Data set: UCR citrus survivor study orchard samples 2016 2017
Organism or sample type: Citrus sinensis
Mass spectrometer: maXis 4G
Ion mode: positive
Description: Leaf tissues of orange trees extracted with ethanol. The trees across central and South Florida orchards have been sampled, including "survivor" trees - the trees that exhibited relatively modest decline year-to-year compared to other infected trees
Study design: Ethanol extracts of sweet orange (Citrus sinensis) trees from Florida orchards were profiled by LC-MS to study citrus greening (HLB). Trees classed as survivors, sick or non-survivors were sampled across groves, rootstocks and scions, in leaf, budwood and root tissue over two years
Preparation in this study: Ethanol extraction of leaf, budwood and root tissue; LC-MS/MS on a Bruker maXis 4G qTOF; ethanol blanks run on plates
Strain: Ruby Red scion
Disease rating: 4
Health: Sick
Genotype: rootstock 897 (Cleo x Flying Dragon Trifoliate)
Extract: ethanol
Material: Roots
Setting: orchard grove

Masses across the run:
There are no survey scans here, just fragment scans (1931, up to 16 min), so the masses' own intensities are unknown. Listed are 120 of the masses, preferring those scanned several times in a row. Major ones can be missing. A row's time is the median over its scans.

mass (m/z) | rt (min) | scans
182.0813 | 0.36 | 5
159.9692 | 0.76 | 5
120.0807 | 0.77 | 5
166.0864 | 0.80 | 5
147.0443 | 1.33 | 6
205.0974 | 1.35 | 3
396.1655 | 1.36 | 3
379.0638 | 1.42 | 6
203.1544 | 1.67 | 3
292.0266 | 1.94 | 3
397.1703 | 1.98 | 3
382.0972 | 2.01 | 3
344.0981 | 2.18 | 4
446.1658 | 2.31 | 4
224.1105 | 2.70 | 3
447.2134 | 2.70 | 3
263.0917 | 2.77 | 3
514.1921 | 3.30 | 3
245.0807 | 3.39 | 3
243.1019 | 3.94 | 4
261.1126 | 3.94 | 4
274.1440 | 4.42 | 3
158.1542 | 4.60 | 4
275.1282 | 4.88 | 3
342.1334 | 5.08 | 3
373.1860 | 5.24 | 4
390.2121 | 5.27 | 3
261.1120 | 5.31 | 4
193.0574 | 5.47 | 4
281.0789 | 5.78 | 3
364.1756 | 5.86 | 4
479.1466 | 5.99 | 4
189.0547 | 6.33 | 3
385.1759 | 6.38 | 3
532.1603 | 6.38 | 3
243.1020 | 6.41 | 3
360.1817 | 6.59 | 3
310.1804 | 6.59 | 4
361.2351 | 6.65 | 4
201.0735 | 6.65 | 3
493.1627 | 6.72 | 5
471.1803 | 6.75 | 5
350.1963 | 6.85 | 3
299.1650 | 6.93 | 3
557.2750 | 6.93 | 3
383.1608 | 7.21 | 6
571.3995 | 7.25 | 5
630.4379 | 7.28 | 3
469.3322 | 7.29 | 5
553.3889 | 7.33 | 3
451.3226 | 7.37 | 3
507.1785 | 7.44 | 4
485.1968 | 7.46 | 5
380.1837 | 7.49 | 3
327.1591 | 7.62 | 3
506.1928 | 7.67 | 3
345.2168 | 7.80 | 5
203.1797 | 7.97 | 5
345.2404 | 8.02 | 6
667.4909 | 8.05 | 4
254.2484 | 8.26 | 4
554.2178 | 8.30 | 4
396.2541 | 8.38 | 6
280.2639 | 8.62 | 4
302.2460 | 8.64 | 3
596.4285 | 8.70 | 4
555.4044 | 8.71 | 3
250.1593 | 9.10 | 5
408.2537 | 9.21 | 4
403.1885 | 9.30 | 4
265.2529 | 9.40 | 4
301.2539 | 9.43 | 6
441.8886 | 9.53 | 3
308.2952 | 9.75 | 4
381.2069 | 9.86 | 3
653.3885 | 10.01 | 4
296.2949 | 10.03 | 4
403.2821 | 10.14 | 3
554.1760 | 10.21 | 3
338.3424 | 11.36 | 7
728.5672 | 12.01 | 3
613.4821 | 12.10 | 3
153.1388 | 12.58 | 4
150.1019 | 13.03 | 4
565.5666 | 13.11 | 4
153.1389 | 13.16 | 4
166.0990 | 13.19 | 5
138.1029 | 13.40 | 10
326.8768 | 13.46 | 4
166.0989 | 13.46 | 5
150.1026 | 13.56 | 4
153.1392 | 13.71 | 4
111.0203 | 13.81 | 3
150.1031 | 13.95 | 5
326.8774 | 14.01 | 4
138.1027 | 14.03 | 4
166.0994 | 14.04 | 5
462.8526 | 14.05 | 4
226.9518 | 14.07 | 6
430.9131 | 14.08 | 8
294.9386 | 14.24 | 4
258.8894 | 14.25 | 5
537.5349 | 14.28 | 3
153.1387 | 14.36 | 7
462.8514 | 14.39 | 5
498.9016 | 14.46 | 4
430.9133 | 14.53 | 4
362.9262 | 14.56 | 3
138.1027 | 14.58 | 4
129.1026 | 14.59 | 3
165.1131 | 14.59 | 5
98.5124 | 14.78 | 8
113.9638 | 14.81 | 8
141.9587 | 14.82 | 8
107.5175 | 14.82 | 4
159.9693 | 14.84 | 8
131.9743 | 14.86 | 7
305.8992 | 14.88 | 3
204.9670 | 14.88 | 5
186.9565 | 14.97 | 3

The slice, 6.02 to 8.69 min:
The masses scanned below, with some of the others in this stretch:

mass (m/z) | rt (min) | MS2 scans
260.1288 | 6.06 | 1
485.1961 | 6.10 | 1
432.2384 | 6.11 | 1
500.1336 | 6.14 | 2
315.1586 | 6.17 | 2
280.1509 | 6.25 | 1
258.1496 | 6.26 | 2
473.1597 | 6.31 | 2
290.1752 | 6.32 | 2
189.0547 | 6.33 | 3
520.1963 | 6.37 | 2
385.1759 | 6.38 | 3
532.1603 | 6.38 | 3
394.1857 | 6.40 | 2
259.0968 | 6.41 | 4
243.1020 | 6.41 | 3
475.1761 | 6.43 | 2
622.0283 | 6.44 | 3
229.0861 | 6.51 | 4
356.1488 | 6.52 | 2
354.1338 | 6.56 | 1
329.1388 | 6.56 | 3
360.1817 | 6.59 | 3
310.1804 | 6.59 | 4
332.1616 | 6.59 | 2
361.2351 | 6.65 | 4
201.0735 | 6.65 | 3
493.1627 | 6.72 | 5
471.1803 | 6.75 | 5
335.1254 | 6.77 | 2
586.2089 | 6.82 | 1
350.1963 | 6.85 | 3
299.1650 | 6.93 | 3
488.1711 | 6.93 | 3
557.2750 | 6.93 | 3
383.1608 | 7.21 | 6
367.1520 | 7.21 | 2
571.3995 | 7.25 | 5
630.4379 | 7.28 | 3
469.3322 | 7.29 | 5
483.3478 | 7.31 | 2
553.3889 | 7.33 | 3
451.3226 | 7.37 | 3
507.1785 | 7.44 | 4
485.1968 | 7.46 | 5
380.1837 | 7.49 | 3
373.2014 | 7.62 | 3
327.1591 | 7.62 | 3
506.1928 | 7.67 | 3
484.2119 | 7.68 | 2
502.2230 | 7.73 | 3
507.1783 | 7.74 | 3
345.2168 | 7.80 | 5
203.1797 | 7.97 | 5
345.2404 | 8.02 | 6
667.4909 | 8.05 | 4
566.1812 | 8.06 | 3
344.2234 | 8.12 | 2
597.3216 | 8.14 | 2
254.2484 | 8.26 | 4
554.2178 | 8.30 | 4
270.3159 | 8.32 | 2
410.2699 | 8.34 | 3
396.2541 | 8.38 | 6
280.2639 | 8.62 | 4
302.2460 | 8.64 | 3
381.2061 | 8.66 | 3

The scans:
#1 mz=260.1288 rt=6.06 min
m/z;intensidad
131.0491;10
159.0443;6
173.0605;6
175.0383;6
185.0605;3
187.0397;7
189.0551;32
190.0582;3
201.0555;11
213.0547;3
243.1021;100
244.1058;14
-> Ion formula C15H18NO3+; adduct and structure open. Likely class: Coumarins and derivatives.
Peak formulas, by exact mass:
  m/z 131.0491 C9H7O+
  m/z 159.0443 C10H7O2+
  m/z 173.0605 C11H9O2+ loss of C4H9NO
  m/z 175.0383 C10H7O3+ loss of C5H11N
  m/z 187.0397 C11H7O3+ loss of C4H11N
  m/z 189.0551 C11H9O3+ loss of C4H9N
  m/z 201.0555 C12H9O3+ loss of C3H9N
  m/z 243.1021 C15H15O3+ loss of NH3

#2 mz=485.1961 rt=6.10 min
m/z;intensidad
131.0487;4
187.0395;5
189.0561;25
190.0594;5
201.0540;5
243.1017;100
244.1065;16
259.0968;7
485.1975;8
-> Ion formula C30H29O6+; adduct and structure open. Likely class: Coumarins and derivatives. This ion alone may not settle the call.
Peak formulas, by exact mass:
  m/z 131.0487 C9H7O+
  m/z 187.0395 C11H7O3+
  m/z 201.0540 C12H9O3+
  m/z 243.1017 C15H15O3+
  m/z 259.0968 C15H15O4+
  m/z 485.1975 C30H29O6+ precursor

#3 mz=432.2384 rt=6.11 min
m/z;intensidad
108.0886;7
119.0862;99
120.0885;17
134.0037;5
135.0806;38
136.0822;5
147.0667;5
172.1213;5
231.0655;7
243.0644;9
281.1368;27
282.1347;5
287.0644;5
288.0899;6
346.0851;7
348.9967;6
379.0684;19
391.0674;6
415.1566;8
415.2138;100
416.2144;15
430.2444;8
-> Ion formula probably C24H34NO6+.

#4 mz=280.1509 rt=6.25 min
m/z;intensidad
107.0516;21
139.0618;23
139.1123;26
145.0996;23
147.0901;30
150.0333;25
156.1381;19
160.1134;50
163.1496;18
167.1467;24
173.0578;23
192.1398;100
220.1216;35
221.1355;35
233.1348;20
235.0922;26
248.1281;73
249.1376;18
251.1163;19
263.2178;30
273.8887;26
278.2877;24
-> Precursor loses C2H7N to 235.0922. Small ions: 156.1381 C9H18NO+, 139.1123 C9H15O+, 139.0618 C5H7N4O+.

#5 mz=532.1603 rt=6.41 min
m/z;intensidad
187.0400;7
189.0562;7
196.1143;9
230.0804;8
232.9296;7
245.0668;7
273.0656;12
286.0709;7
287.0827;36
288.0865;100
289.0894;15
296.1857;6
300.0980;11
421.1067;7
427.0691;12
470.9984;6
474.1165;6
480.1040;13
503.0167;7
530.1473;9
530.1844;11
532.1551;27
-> C29H26NO9+; most likely C29H25NO9 as [M+H]+. No structure assigned. A better scan would help confirm this.
Structure candidates for C29H25NO9 [M+H]+, most likely first:
  COc1cc(O)c2c(=O)c3ccc(O)c(OC4c5c(ccc6ccc(=O)oc56)OC(C)(C)C4O)c3n(C)c2c1 (33%)
  none of these (67%)
Peak formulas, by exact mass:
  m/z 187.0400 C11H7O3+
  m/z 245.0668 C10H13O7+
  m/z 286.0709 C15H12NO5+
  m/z 288.0865 C15H14NO5+
  m/z 421.1067 C27H17O5+
  m/z 427.0691 C24H13NO7+•
  m/z 532.1551 C29H26NO9+ precursor

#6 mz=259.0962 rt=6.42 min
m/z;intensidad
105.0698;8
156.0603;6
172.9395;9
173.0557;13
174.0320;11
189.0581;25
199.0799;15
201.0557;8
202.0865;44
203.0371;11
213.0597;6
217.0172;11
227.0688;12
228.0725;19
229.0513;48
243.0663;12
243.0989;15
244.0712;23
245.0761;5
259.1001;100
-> Small ions: 105.0698 C8H9+.

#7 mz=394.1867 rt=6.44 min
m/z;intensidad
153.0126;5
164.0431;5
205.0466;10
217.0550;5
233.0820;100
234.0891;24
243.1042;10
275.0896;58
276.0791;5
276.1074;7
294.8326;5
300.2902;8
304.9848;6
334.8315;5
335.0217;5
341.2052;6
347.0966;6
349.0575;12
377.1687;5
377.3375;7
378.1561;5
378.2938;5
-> C20H28NO7+; most likely C20H24O7 as [M+NH4]+. No structure assigned. A better scan would help confirm this.
Peak formulas, by exact mass:
  m/z 233.0820 C13H13O4+
  m/z 234.0891 C13H14O4+•
  m/z 243.1042 C18H13N+•
  m/z 276.1074 C11H18NO7+
  m/z 378.1561 C19H24NO7+ loss of CH4

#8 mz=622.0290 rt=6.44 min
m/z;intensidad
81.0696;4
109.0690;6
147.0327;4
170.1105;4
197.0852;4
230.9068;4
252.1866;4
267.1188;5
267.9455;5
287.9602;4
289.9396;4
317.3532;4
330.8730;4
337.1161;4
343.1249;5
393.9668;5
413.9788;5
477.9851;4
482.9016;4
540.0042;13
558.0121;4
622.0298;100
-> Precursor loses CH2O2 + H2O to 558.0121. Small ions: 81.0696 C6H9+.

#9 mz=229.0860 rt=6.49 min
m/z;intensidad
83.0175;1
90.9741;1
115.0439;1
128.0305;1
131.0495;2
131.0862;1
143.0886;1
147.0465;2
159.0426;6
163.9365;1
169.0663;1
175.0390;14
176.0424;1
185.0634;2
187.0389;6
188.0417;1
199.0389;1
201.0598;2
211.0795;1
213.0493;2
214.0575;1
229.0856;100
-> C14H13O3+; most likely C14H12O3 as [M+H]+. No structure assigned. Likely class: Coumarins and derivatives. A better scan would help confirm this.
Structure candidates for C14H12O3 [M+H]+, most likely first:
  Seselin, CC1(C)C=Cc2c(ccc3ccc(=O)oc23)O1 (8%)
  angenomalin, C=C(C)C1Cc2c(ccc3ccc(=O)oc23)O1 (7%)
  none of these (85%)
Peak formulas, by exact mass:
  m/z 131.0495 C9H7O+ loss of C5H6O2
  m/z 131.0862 C10H11+ loss of C4H2O3
  m/z 175.0390 C10H7O3+ loss of C4H6
  m/z 187.0389 C11H7O3+ loss of C3H6
  m/z 199.0389 C12H7O3+ loss of C2H6
  m/z 229.0856 C14H13O3+ precursor

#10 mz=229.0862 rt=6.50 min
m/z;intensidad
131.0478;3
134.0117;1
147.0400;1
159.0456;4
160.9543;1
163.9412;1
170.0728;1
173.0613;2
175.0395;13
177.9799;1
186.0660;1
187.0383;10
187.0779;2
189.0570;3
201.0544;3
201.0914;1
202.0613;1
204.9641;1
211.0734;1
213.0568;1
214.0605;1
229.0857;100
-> C14H13O3+; most likely C14H12O3 as [M+H]+. No structure assigned. A better scan would help confirm this.
Structure candidates for C14H12O3 [M+H]+, most likely first:
  Seselin, CC1(C)C=Cc2c(ccc3ccc(=O)oc23)O1 (17%)
  Xanthyletin, CC1(C)C=Cc2cc3ccc(=O)oc3cc2O1 (10%)
  none of these (73%)
Peak formulas, by exact mass:
  m/z 175.0395 C10H7O3+ loss of C4H6
  m/z 187.0383 C11H7O3+ loss of C3H6
  m/z 201.0544 C12H9O3+ loss of C2H4
  m/z 201.0914 C13H13O2+ loss of CO
  m/z 229.0857 C14H13O3+ precursor

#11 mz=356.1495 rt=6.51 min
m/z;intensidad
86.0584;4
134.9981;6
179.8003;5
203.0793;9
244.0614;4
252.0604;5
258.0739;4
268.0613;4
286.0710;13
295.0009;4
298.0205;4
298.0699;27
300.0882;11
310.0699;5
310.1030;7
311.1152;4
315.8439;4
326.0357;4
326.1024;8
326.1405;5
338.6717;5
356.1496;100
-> Ion formula probably C20H22NO5+.

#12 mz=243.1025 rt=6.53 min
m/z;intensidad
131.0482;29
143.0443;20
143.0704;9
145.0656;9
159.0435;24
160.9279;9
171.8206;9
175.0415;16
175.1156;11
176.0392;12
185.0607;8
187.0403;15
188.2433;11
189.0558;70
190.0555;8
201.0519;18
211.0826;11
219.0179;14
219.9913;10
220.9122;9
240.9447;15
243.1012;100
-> Ion formula C15H15O3+; adduct and structure open.

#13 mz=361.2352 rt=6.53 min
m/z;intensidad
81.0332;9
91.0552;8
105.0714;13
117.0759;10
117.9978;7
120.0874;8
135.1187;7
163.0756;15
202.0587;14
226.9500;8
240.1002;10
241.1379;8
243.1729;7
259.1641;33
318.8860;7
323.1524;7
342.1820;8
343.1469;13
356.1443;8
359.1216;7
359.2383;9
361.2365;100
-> Ion formula probably C20H34NaO4+. A better scan would help confirm this.

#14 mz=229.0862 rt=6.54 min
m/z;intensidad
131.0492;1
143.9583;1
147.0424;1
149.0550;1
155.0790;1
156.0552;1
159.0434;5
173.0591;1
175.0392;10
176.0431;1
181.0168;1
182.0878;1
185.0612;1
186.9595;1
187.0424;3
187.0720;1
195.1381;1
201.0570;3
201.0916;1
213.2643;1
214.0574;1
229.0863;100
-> C14H13O3+; most likely C14H12O3 as [M+H]+. No structure assigned. A better scan would help confirm this.
Structure candidates for C14H12O3 [M+H]+, most likely first:
  Seselin, CC1(C)C=Cc2c(ccc3ccc(=O)oc23)O1 (17%)
  Xanthyletin, CC1(C)C=Cc2cc3ccc(=O)oc3cc2O1 (10%)
  none of these (73%)
Peak formulas, by exact mass:
  m/z 131.0492 C9H7O+ loss of C5H6O2
  m/z 159.0434 C10H7O2+ loss of C4H6O
  m/z 173.0591 C11H9O2+ loss of C3H4O
  m/z 175.0392 C10H7O3+ loss of C4H6
  m/z 201.0916 C13H13O2+ loss of CO
  m/z 229.0863 C14H13O3+ precursor

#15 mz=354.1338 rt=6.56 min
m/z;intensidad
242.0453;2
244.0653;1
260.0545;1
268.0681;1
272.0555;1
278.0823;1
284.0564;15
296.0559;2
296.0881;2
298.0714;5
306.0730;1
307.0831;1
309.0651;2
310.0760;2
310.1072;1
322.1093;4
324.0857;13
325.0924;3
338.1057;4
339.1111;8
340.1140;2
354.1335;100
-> Ion formula C20H20NO5+; adduct and structure open.
Peak formulas, by exact mass:
  m/z 242.0453 C13H8NO4+
  m/z 272.0555 C14H10NO5+ loss of C6H10
  m/z 278.0823 C17H12NO3+ loss of C3H8O2
  m/z 284.0564 C15H10NO5+ loss of C5H10
  m/z 296.0559 C16H10NO5+ loss of C4H10
  m/z 298.0714 C16H12NO5+ loss of C4H8
  m/z 310.1072 C18H16NO4+ loss of C2H4O
  m/z 339.1111 C19H17NO5+•
  m/z 354.1335 C20H20NO5+ precursor

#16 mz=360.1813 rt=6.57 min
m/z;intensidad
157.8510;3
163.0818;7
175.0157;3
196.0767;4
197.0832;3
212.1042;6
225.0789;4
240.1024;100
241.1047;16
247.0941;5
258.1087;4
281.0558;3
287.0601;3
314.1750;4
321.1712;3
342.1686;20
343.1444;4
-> C20H26NO5+; most likely C20H25NO5 as [M+H]+. No structure assigned. A better scan would help confirm this.
Peak formulas, by exact mass:
  m/z 196.0767 C13H10NO+
  m/z 240.1024 C15H14NO2+
  m/z 314.1750 C19H24NO3+ loss of CH2O2

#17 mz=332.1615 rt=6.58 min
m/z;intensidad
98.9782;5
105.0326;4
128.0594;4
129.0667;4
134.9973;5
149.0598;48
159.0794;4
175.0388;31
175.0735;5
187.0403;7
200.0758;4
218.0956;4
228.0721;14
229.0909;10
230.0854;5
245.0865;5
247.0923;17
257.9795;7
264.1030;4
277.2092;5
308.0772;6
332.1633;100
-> Ion formula probably C20H23NNaO2+. This ion alone may not settle the call.
Peak formulas, by exact mass:
  m/z 149.0598 C9H9O2+
  m/z 175.0388 C11H6NNa+•
  m/z 175.0735 C9H12NaO2+
  m/z 332.1633 C20H23NNaO2+ precursor

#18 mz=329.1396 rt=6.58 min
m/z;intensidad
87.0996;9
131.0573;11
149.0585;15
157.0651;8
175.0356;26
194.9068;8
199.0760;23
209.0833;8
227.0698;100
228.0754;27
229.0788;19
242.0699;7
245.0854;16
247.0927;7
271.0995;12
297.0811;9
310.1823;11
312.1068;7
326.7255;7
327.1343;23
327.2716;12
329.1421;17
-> Ion formula probably C19H21O5+. A better scan would help confirm this.

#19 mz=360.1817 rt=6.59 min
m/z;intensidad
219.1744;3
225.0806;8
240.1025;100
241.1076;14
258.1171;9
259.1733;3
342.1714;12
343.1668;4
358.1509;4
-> C20H26NO5+; most likely C20H25NO5 as [M+H]+. No structure assigned.
Peak formulas, by exact mass:
  m/z 240.1025 C15H14NO2+
  m/z 342.1714 C20H24NO4+ loss of H2O

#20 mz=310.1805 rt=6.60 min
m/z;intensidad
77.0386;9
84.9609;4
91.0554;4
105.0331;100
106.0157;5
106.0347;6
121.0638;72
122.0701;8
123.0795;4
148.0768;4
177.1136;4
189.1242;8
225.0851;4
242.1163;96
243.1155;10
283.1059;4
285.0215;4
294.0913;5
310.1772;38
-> Ion formula probably C20H24NO2+. A better scan would help confirm this.

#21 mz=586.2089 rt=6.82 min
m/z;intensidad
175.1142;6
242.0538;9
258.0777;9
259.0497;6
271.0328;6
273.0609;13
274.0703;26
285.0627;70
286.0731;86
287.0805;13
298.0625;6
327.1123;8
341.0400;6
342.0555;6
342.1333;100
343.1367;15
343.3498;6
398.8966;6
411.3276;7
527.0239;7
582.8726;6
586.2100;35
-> C33H32NO9+; most likely C33H31NO9 as [M+H]+. No structure assigned. Likely class: Quinolines and derivatives.
Peak formulas, by exact mass:
  m/z 273.0609 C11H13O8+
  m/z 274.0703 C14H12NO5+
  m/z 285.0627 C15H11NO5+•
  m/z 342.1333 C19H20NO5+
  m/z 586.2100 C33H32NO9+ precursor

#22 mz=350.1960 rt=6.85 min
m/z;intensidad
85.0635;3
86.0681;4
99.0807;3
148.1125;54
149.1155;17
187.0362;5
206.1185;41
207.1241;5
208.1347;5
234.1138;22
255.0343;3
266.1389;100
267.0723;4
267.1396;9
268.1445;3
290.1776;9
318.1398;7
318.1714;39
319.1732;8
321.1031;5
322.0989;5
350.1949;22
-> C19H28NO5+; most likely C19H27NO5 as [M+H]+. No structure assigned. Likely class: Carboxylic acids and derivatives.
Peak formulas, by exact mass:
  m/z 148.1125 C10H14N+
  m/z 206.1185 C12H16NO2+
  m/z 266.1389 C14H20NO4+ loss of C5H8O
  m/z 318.1714 C18H24NO4+ loss of CH4O
  m/z 350.1949 C19H28NO5+ precursor

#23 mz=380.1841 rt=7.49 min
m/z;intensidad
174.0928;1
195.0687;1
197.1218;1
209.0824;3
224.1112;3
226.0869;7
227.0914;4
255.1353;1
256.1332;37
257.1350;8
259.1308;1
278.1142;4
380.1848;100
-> C21H27NNaO4+; most likely C21H27NO4 as [M+Na]+. No structure assigned.
Peak formulas, by exact mass:
  m/z 226.0869 C14H12NO2+
  m/z 227.0914 C12H14NNaO2+•
  m/z 256.1332 C16H18NO2+
  m/z 380.1848 C21H27NNaO4+ precursor

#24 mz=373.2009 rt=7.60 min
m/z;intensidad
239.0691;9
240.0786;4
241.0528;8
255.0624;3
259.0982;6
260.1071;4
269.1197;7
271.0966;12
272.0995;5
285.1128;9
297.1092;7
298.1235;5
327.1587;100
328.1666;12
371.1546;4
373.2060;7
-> C22H29O5+; most likely C22H28O5 as [M+H]+. No structure assigned. Likely class: Coumarins and derivatives.
Peak formulas, by exact mass:
  m/z 271.0966 C16H15O4+
  m/z 285.1128 C17H17O4+ loss of C5H12O
  m/z 327.1587 C20H23O4+ loss of C2H6O
  m/z 328.1666 C20H24O4+•

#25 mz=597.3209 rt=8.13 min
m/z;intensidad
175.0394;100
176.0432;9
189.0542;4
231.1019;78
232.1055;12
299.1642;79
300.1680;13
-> Ion formula C38H45O6+; adduct and structure open. Likely class: Coumarins and derivatives.
Peak formulas, by exact mass:
  m/z 175.0394 C10H7O3+
  m/z 231.1019 C14H15O3+
  m/z 299.1642 C19H23O3+

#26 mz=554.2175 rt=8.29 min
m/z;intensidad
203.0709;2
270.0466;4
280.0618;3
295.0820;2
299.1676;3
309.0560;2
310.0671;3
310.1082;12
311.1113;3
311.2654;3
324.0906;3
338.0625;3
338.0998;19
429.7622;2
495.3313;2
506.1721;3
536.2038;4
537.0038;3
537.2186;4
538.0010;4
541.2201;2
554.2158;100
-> Formula only (level 4): C26H28FN7O6, [M+H]+.
Peak formulas, by exact mass:
  m/z 295.0820 C15H11N4O3+
  m/z 309.0560 C18H10FO4+
  m/z 310.0671 C10H10N6O6+•
  m/z 338.0625 C14H8N7O4+
  m/z 338.0998 C15H12N7O3+
  m/z 506.1721 C25H23FN6O5+•
  m/z 536.2038 C26H27FN7O5+ loss of H2O
  m/z 554.2158 C26H29FN7O6+ precursor

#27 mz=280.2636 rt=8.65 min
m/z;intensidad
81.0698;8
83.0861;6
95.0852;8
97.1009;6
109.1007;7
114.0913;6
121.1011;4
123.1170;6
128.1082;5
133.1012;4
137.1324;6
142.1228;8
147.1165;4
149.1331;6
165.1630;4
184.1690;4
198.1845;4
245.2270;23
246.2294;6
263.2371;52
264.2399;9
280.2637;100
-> Ion formula C18H34NO+; adduct and structure open.
Peak formulas, by exact mass:
  m/z 81.0698 C6H9+
  m/z 83.0861 C6H11+
  m/z 95.0852 C7H11+
  m/z 97.1009 C7H13+
  m/z 109.1007 C8H13+
  m/z 114.0913 C6H12NO+
  m/z 121.1011 C9H13+
  m/z 123.1170 C9H15+
  m/z 133.1012 C10H13+
  m/z 137.1324 C10H17+
  m/z 142.1228 C8H16NO+
  m/z 147.1165 C11H15+
  m/z 149.1331 C11H17+
  m/z 165.1630 C12H21+
  m/z 184.1690 C11H22NO+ loss of C7H12
  m/z 198.1845 C12H24NO+ loss of C6H10
  m/z 245.2270 C18H29+ loss of H2O + NH3
  m/z 263.2371 C18H31O+ loss of NH3
  m/z 280.2637 C18H34NO+ precursor

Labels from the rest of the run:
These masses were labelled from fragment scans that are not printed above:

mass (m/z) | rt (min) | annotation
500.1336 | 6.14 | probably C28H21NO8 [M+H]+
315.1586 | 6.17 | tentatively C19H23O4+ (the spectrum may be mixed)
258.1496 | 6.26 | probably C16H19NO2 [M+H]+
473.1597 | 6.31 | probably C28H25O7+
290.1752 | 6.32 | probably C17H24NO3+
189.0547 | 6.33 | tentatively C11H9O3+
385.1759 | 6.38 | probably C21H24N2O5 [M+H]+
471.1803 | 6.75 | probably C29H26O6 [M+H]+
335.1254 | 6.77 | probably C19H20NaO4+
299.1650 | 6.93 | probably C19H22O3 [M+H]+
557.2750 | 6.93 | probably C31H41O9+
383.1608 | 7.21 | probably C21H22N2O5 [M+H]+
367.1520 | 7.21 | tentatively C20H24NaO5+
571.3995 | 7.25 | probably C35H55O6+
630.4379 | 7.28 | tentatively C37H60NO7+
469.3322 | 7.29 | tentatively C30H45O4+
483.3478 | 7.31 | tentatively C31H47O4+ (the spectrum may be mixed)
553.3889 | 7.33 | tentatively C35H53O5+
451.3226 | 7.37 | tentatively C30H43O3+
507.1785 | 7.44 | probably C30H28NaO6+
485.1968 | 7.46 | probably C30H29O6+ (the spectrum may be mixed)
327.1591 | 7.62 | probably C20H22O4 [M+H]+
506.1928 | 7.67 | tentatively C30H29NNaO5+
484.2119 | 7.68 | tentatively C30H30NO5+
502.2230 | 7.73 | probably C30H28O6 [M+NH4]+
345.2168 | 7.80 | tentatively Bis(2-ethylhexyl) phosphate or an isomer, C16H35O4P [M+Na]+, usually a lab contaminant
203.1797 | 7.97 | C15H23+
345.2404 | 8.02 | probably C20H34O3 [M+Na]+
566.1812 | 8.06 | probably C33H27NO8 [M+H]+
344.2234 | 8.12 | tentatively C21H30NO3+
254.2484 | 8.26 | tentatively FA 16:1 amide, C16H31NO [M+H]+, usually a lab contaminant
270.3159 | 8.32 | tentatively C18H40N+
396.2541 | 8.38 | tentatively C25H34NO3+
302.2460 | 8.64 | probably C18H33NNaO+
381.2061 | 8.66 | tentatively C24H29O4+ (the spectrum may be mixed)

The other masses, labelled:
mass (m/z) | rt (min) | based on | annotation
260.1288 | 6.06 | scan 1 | C15H18NO3+
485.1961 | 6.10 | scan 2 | probably C30H29O6+
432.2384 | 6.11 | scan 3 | tentatively C24H34NO6+
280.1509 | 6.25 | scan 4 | not assigned
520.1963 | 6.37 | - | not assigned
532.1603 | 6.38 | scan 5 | probably C29H25NO9 [M+H]+
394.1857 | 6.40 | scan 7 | probably C20H24O7 [M+NH4]+
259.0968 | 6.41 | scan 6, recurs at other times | not assigned (perhaps background, or a peak's tail)
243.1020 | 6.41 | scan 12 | probably C15H15O3+
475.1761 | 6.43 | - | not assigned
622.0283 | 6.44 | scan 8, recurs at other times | not assigned (perhaps background, or a peak's tail)
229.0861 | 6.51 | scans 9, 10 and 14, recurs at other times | probably C14H12O3 [M+H]+ (perhaps background, or a peak's tail)
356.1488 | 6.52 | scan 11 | tentatively C20H22NO5+
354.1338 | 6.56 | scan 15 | C20H20NO5+
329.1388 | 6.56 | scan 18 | tentatively C19H21O5+
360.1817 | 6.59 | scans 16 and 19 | probably C20H25NO5 [M+H]+
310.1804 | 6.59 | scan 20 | tentatively C20H24NO2+
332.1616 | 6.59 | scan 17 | tentatively C20H23NNaO2+
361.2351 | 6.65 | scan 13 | tentatively C20H34NaO4+
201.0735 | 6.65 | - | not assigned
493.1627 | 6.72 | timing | probably [M+Na]+ of the molecule that gives 471.1803 (C29H26O6)
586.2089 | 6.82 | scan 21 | probably C33H31NO9 [M+H]+
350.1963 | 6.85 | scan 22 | probably C19H27NO5 [M+H]+
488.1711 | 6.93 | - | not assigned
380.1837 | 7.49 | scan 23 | probably C21H27NO4 [M+Na]+
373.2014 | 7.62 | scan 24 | probably C22H28O5 [M+H]+
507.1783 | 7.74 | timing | probably [M+Na]+ of the molecule that gives 502.2230 (C30H28O6)
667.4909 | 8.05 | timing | probably [2M+Na]+ of the molecule that gives 345.2404 (C20H34O3)
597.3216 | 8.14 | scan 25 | C38H45O6+
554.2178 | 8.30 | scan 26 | probably C26H28FN7O6 [M+H]+
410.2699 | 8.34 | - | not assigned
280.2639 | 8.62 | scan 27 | C18H34NO+

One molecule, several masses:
- At 6.75 min, 2 masses probably come from one molecule, C29H26O6: 471.1803 [M+H]+ and 493.1627 [M+Na]+.
- At 7.73 min, 2 masses probably come from one molecule, C30H28O6: 502.2230 [M+NH4]+ and 507.1783 [M+Na]+.
- At 8.02 min, 2 masses probably come from one molecule, C20H34O3: 345.2404 [M+Na]+ and 667.4909 [2M+Na]+.